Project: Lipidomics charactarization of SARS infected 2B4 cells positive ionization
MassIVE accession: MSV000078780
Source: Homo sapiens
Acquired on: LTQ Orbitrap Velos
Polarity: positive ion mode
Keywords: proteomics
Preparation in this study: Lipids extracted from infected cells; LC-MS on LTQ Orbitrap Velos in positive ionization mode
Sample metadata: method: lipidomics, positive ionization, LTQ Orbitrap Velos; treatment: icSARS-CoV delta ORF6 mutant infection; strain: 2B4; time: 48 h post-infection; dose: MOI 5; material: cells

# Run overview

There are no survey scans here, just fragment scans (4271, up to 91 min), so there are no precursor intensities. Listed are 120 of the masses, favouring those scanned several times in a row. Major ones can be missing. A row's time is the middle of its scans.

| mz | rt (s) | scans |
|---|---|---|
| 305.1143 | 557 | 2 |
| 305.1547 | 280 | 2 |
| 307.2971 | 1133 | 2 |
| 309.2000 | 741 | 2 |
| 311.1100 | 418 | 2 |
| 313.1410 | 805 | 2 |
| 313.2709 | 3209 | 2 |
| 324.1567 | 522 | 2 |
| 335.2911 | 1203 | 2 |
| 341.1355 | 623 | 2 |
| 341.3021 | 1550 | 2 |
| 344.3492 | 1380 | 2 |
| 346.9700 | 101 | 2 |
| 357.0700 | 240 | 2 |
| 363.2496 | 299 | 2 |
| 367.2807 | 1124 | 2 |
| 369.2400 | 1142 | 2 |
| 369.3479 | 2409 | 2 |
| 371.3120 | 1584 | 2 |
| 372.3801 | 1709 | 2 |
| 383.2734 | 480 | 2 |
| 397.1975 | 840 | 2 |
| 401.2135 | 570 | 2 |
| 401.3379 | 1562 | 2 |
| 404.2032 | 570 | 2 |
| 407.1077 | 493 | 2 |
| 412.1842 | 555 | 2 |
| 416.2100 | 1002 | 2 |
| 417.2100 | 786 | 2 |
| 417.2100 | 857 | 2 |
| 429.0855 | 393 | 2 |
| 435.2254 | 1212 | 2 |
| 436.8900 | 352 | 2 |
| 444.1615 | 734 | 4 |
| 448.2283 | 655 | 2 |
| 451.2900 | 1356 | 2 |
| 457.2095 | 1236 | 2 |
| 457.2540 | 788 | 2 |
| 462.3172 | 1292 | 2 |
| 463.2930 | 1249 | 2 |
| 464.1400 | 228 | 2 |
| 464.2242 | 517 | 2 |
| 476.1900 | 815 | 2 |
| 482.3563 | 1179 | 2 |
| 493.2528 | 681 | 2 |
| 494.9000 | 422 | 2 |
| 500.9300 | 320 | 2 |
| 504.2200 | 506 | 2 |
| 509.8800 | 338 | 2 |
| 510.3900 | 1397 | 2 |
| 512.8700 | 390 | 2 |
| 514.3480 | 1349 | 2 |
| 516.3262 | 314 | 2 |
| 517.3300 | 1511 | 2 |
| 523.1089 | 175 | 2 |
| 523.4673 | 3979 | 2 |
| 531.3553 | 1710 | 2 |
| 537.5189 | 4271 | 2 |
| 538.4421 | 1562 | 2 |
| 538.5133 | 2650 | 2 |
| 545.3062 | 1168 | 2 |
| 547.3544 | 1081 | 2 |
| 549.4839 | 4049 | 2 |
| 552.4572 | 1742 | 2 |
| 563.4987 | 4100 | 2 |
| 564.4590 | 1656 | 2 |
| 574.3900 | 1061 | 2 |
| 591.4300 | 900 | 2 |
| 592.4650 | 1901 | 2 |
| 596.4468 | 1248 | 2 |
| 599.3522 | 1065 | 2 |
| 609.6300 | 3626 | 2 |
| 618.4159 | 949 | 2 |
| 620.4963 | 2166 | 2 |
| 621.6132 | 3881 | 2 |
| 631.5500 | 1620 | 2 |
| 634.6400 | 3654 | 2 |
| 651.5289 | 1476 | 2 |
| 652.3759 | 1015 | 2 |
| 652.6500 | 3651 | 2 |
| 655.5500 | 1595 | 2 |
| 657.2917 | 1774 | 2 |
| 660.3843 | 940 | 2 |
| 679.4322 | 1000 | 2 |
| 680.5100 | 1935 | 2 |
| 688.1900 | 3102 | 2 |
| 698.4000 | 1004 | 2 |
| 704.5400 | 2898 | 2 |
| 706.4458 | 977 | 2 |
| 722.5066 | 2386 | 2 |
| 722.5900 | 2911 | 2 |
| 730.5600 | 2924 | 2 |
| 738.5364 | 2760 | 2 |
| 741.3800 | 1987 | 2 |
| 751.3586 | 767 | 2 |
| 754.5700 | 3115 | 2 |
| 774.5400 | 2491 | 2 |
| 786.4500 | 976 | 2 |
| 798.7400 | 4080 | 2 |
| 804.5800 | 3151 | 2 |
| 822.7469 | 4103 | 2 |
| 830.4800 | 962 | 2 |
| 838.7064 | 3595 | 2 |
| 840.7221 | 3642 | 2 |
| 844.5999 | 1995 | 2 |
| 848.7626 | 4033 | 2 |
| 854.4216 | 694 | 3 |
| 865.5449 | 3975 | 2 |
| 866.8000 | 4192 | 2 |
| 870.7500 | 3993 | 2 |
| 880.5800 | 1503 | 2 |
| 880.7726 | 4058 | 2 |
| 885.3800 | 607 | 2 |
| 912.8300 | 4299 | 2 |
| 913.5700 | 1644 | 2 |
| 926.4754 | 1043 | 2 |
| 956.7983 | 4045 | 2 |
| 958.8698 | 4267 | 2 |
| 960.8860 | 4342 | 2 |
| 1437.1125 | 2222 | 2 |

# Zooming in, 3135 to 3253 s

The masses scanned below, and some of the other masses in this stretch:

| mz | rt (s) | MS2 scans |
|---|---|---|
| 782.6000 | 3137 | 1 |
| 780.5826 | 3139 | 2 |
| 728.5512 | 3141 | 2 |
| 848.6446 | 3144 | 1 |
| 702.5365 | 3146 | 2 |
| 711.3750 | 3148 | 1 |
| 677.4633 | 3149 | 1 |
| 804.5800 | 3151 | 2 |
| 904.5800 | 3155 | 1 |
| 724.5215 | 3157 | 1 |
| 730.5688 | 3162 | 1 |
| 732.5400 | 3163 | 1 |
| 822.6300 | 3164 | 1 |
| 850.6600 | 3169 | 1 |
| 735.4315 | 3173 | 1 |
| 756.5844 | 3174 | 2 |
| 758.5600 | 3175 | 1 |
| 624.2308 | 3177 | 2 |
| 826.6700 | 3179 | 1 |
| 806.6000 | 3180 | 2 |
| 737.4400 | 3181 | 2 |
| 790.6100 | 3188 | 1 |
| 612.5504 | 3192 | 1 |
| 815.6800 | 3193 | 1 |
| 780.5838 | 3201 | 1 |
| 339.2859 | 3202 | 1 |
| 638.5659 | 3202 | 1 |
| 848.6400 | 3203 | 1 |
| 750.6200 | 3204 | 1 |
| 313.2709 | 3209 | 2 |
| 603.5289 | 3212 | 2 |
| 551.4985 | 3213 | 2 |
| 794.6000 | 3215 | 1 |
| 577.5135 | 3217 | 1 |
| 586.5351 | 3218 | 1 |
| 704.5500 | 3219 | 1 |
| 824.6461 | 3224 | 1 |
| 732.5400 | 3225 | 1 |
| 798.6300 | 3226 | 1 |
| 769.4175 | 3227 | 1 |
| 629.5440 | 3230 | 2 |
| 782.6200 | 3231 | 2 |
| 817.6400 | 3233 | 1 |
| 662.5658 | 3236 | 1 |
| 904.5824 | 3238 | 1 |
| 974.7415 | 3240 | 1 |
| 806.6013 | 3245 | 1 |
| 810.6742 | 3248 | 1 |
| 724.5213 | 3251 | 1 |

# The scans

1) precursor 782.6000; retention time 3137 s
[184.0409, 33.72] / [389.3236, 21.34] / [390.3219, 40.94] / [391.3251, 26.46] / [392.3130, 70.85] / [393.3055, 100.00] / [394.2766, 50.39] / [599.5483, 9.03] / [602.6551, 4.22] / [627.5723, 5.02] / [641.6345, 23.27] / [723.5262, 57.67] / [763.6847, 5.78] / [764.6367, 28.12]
Ion formula probably C45H85NO7P+. A better scan would help confirm this.

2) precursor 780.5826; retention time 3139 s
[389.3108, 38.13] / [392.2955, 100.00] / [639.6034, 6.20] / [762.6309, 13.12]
Ion formula probably C45H83NO7P+.

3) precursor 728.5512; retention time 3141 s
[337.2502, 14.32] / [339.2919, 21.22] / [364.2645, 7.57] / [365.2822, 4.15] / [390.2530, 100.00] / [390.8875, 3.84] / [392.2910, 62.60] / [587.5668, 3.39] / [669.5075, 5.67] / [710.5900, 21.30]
Ion formula probably C41H79NO7P+. A better scan would help confirm this.
Annotated peaks: m/z 392.2910 C27H38NO+ | m/z 365.2822 C26H37O+ | m/z 337.2502 C24H33O+

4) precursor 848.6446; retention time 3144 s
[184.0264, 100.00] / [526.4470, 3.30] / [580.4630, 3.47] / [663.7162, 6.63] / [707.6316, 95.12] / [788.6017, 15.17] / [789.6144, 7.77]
Ion formula probably C50H91NO7P+.
Annotated peaks: m/z 788.6017 C48H85O6P+• | m/z 184.0264 C8H9O3P+•

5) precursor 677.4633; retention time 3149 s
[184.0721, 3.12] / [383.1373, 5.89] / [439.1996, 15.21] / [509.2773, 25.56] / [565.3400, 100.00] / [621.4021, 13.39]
Ion formula probably C43H66O4P+.
Annotated peaks: m/z 621.4021 C39H58O4P+ | m/z 565.3400 C35H50O4P+ | m/z 509.2773 C31H42O4P+ | m/z 439.1996 C26H32O4P+ | m/z 383.1373 C22H24O4P+

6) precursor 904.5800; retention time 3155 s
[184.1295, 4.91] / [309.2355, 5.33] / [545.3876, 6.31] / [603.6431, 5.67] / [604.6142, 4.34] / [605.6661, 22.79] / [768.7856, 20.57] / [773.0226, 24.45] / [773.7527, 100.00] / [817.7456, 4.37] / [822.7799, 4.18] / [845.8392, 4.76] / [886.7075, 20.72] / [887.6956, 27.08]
Ion formula probably C47H87NO13P+. A better scan would help confirm this. Some main peaks are unassigned, so the spectrum may be mixed.

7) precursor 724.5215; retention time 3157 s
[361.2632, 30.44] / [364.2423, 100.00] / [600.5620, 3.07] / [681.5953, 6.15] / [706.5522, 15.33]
Ion formula probably C41H75NO7P+. A better scan would help confirm this.

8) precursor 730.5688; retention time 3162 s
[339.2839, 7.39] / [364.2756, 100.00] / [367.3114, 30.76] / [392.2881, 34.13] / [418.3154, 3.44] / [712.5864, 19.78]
Ion formula C41H81NO7P+; adduct and structure open. A better scan would help confirm this.

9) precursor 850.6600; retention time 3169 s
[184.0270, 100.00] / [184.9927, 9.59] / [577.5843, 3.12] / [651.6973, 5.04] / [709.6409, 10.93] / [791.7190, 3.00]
A weak lead: PC 42:3, C50H94NO8P, [M+H-H2O]+. A better scan would help confirm this.
Annotated peaks: m/z 184.0270 C8H9O3P+•

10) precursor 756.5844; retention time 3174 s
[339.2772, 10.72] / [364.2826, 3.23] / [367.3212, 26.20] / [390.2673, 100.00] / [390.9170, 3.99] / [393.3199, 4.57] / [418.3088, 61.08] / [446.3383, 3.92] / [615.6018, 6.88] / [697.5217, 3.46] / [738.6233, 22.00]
Ion formula probably C43H83NO7P+. A better scan would help confirm this.

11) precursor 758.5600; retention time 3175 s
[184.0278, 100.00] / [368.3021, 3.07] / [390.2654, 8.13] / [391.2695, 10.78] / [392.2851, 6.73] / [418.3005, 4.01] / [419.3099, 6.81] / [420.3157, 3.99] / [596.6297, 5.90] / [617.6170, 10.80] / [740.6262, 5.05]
Formula candidates: C40H82NNaO8P+ 0.12.

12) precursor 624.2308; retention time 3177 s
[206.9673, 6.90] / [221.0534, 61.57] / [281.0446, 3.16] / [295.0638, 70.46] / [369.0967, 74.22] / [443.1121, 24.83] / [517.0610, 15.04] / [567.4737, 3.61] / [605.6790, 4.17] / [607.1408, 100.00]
Reads as siloxane background ion. A better scan would help confirm this.

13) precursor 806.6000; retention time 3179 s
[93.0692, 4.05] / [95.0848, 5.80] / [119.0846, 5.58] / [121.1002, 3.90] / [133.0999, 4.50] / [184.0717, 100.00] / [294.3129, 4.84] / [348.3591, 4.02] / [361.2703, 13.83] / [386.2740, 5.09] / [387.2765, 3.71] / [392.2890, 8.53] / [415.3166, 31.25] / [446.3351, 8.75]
Ion formula probably C47H85NO7P+.
Annotated peaks: m/z 446.3351 C24H49NO4P+ | m/z 415.3166 C27H43O3+ | m/z 392.2890 C20H43NO4P+ | m/z 361.2703 C23H37O3+ | m/z 348.3591 C24H46N+ | m/z 294.3129 C20H40N+ | m/z 184.0717 C5H15NO4P+ | m/z 133.0999 C10H13+ | m/z 119.0846 C9H11+ | m/z 95.0848 C7H11+ | m/z 93.0692 C7H9+

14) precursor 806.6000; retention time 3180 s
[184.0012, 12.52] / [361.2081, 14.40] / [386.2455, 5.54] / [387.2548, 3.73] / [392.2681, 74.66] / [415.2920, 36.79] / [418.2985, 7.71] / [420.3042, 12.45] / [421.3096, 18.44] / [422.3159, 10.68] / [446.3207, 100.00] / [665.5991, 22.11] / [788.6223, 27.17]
Ion formula probably C47H85NO7P+. A better scan would help confirm this.

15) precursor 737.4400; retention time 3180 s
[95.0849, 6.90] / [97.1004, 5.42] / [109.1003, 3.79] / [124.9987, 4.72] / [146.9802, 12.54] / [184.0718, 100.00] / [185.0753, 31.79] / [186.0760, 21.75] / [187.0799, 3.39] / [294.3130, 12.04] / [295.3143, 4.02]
Low-mass fragments fit 97.1004 C7H13+, 95.0849 C7H11+.

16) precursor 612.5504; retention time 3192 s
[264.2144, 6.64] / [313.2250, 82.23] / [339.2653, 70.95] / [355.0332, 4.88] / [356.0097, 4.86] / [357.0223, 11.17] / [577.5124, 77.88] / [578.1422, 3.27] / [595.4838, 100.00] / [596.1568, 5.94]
Ion formula probably C37H74NO5+.

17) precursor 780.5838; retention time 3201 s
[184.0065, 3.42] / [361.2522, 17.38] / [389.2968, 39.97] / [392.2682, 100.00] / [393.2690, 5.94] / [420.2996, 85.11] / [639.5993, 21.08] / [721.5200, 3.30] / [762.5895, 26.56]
Ion formula probably C45H83NO7P+.

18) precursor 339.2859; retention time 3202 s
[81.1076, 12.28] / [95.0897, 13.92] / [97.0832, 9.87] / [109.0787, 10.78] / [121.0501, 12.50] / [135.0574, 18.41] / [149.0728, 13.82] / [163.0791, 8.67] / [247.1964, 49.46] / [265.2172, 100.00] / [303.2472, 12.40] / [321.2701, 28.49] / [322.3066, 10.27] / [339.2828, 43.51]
Ion formula probably C21H39O3+. A better scan would help confirm this. Some main peaks are unassigned, so the spectrum may be mixed.

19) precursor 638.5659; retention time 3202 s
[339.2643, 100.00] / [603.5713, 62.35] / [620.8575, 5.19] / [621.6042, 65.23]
Ion formula probably C39H76NO5+. A better scan would help confirm this. Some main peaks are unassigned, so the spectrum may be mixed.

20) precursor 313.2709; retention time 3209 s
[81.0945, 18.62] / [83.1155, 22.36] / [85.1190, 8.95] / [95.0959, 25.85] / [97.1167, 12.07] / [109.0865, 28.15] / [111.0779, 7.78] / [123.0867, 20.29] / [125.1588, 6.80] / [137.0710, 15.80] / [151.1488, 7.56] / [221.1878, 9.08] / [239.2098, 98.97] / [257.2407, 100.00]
Ion formula probably C19H37O3+. A better scan would help confirm this. Some main peaks are unassigned, so the spectrum may be mixed.

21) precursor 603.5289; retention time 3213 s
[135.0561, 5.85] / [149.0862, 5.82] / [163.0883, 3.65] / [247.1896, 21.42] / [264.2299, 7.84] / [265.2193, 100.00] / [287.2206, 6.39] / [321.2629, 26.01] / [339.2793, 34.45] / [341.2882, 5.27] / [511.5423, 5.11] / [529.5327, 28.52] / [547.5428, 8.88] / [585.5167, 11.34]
Ion formula probably C39H71O4+.

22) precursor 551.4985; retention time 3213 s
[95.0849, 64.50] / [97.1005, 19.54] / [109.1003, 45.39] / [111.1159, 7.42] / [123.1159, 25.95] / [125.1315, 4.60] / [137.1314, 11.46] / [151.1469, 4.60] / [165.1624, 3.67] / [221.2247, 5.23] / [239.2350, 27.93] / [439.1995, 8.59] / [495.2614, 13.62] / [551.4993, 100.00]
Ion formula C35H67O4+; adduct and structure open.
Annotated peaks: m/z 551.4993 C35H67O4+ (precursor) | m/z 239.2350 C16H31O+ | m/z 221.2247 C16H29+ | m/z 165.1624 C12H21+ | m/z 151.1469 C11H19+ | m/z 137.1314 C10H17+ | m/z 125.1315 C9H17+ | m/z 123.1159 C9H15+ | m/z 111.1159 C8H15+ | m/z 109.1003 C8H13+ | m/z 97.1005 C7H13+ | m/z 95.0849 C7H11+

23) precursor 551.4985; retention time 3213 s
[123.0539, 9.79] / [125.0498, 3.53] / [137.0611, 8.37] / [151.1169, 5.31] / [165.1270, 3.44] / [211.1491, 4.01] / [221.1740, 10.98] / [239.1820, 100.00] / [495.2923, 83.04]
Ion formula C35H67O4+; adduct and structure open. A better scan would help confirm this.

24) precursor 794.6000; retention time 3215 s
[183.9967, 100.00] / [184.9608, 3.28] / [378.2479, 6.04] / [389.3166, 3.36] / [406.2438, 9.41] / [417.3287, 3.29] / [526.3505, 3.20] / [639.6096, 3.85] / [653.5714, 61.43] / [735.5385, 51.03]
Ion formula probably C46H85NO7P+. A better scan would help confirm this.

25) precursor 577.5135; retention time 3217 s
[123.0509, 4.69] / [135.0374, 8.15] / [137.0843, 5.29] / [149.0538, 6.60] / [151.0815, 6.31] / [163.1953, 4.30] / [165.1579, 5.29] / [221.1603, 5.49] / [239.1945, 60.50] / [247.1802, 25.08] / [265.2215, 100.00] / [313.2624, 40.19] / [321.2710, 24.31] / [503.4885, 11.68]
Ion formula C37H69O4+; adduct and structure open. A better scan would help confirm this.

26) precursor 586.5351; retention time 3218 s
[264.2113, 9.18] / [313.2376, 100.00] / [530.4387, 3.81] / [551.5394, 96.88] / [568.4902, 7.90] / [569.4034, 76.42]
Ion formula probably C35H72NO5+. A better scan would help confirm this. Some main peaks are unassigned, so the spectrum may be mixed.

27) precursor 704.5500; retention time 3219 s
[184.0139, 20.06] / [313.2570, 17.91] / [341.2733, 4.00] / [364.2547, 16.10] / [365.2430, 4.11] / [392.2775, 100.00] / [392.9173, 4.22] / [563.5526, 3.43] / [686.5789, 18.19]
Ion formula probably C39H79NO7P+. A better scan would help confirm this.

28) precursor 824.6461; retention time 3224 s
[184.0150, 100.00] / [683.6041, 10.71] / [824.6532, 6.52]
A weak lead: PC 40:2, C48H92NO8P, [M+H-H2O]+.
Annotated peaks: m/z 824.6532 C48H91NO7P+ (precursor) | m/z 683.6041 C42H84O4P+ | m/z 184.0150 C7H7NO3P+

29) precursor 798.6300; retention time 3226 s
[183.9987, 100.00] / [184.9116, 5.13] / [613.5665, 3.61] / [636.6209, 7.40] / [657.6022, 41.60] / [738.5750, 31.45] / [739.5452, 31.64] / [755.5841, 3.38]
Ion formula probably C46H89NO7P+.
Annotated peaks: m/z 738.5750 C43H81NO6P+ | m/z 183.9987 C3H7NO6P+

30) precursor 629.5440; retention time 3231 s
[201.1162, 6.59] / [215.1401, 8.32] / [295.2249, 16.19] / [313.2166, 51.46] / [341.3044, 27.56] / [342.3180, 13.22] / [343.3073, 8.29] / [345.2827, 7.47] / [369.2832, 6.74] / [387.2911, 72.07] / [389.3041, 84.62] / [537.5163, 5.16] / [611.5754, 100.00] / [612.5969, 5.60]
Ion formula C41H73O4+; adduct and structure open. A better scan would help confirm this.

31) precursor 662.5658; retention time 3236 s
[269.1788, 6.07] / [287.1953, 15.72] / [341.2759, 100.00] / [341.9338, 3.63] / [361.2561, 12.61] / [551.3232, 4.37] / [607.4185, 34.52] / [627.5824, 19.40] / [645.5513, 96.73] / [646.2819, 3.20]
Ion formula probably C41H76NO5+. A better scan would help confirm this. Some main peaks are unassigned, so the spectrum may be mixed.

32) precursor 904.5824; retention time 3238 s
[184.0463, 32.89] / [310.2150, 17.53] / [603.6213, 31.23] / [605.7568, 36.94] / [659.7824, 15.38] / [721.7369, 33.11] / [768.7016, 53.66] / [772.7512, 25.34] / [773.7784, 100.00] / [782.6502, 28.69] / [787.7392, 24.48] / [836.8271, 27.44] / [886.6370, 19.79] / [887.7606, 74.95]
Ion formula probably C47H87NO13P+. Some main peaks are unassigned, so the spectrum may be mixed.

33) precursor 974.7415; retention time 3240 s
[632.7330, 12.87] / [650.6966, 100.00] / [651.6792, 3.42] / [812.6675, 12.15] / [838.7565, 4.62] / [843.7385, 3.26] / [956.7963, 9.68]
Ion formula probably C54H104NO13+. A better scan would help confirm this.

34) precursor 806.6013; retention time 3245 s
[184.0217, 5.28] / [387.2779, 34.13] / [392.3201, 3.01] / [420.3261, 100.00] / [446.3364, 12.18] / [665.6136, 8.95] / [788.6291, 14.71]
Ion formula probably C47H85NO7P+. A better scan would help confirm this.

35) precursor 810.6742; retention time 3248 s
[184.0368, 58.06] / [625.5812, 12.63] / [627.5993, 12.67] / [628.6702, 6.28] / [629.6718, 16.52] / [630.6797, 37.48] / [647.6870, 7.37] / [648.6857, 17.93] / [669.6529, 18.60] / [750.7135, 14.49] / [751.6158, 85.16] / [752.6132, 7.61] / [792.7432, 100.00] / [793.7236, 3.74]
Ion formula probably C48H92NO8+. A better scan would help confirm this. Some main peaks are unassigned, so the spectrum may be mixed.

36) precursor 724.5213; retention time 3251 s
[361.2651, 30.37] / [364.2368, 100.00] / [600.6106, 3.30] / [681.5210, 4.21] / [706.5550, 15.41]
Ion formula probably C41H75NO7P+. A better scan would help confirm this.

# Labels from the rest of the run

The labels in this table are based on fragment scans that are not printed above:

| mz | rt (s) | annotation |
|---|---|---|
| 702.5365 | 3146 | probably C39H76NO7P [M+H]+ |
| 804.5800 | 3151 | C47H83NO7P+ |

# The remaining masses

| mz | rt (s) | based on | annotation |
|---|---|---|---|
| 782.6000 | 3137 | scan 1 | tentatively C45H85NO7P+ |
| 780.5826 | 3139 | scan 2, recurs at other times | tentatively C45H83NO7P+ (perhaps background, or a peak's tail) |
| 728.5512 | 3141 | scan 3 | tentatively C41H79NO7P+ |
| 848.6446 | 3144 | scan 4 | tentatively C50H91NO7P+ |
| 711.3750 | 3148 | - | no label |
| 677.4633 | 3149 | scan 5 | tentatively C43H66O4P+ |
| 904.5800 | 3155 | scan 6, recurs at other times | tentatively C47H87NO13P+ (the spectrum may be mixed) (perhaps background, or a peak's tail) |
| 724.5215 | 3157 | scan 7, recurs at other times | tentatively C41H75NO7P+ (perhaps background, or a peak's tail) |
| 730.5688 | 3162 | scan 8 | probably C41H81NO7P+ |
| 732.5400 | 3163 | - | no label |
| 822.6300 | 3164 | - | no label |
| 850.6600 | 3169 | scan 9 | tentatively PC 42:3, C50H94NO8P [M+H-H2O]+ |
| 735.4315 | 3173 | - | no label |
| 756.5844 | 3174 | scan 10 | tentatively C43H83NO7P+ |
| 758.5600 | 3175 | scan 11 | no label |
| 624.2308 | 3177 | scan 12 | probably a siloxane background ion |
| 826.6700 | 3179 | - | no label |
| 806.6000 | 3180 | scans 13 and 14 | tentatively C47H85NO7P+ |
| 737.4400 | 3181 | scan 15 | no label |
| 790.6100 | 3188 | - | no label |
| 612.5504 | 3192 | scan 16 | tentatively C37H74NO5+ |
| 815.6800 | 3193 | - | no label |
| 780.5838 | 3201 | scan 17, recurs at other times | tentatively C45H83NO7P+ (perhaps background, or a peak's tail) |
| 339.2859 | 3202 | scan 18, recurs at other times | tentatively C21H39O3+ (the spectrum may be mixed) (perhaps background, or a peak's tail) |
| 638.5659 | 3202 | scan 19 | tentatively C39H76NO5+ (the spectrum may be mixed) |
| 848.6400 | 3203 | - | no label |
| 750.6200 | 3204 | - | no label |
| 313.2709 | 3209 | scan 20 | tentatively C19H37O3+ (the spectrum may be mixed) |
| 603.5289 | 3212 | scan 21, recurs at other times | tentatively C39H71O4+ (perhaps background, or a peak's tail) |
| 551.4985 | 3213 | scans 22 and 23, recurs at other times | C35H67O4+ (perhaps background, or a peak's tail) |
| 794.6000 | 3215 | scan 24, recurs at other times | tentatively C46H85NO7P+ (perhaps background, or a peak's tail) |
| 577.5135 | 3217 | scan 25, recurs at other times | probably C37H69O4+ (perhaps background, or a peak's tail) |
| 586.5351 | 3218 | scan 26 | tentatively C35H72NO5+ (the spectrum may be mixed) |
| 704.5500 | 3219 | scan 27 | tentatively C39H79NO7P+ |
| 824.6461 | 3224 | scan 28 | tentatively PC 40:2, C48H92NO8P [M+H-H2O]+ |
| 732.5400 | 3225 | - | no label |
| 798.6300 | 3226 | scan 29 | tentatively C46H89NO7P+ |
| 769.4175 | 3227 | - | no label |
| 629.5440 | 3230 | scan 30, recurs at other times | probably C41H73O4+ (perhaps background, or a peak's tail) |
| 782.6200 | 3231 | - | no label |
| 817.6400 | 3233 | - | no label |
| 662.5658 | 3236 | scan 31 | tentatively C41H76NO5+ (the spectrum may be mixed) |
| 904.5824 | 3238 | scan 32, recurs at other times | tentatively C47H87NO13P+ (the spectrum may be mixed) (perhaps background, or a peak's tail) |
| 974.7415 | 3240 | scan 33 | tentatively C54H104NO13+ |
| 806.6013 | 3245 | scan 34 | tentatively C47H85NO7P+ |
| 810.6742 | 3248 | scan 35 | tentatively C48H92NO8+ (the spectrum may be mixed) |
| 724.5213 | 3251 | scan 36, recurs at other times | tentatively C41H75NO7P+ (perhaps background, or a peak's tail) |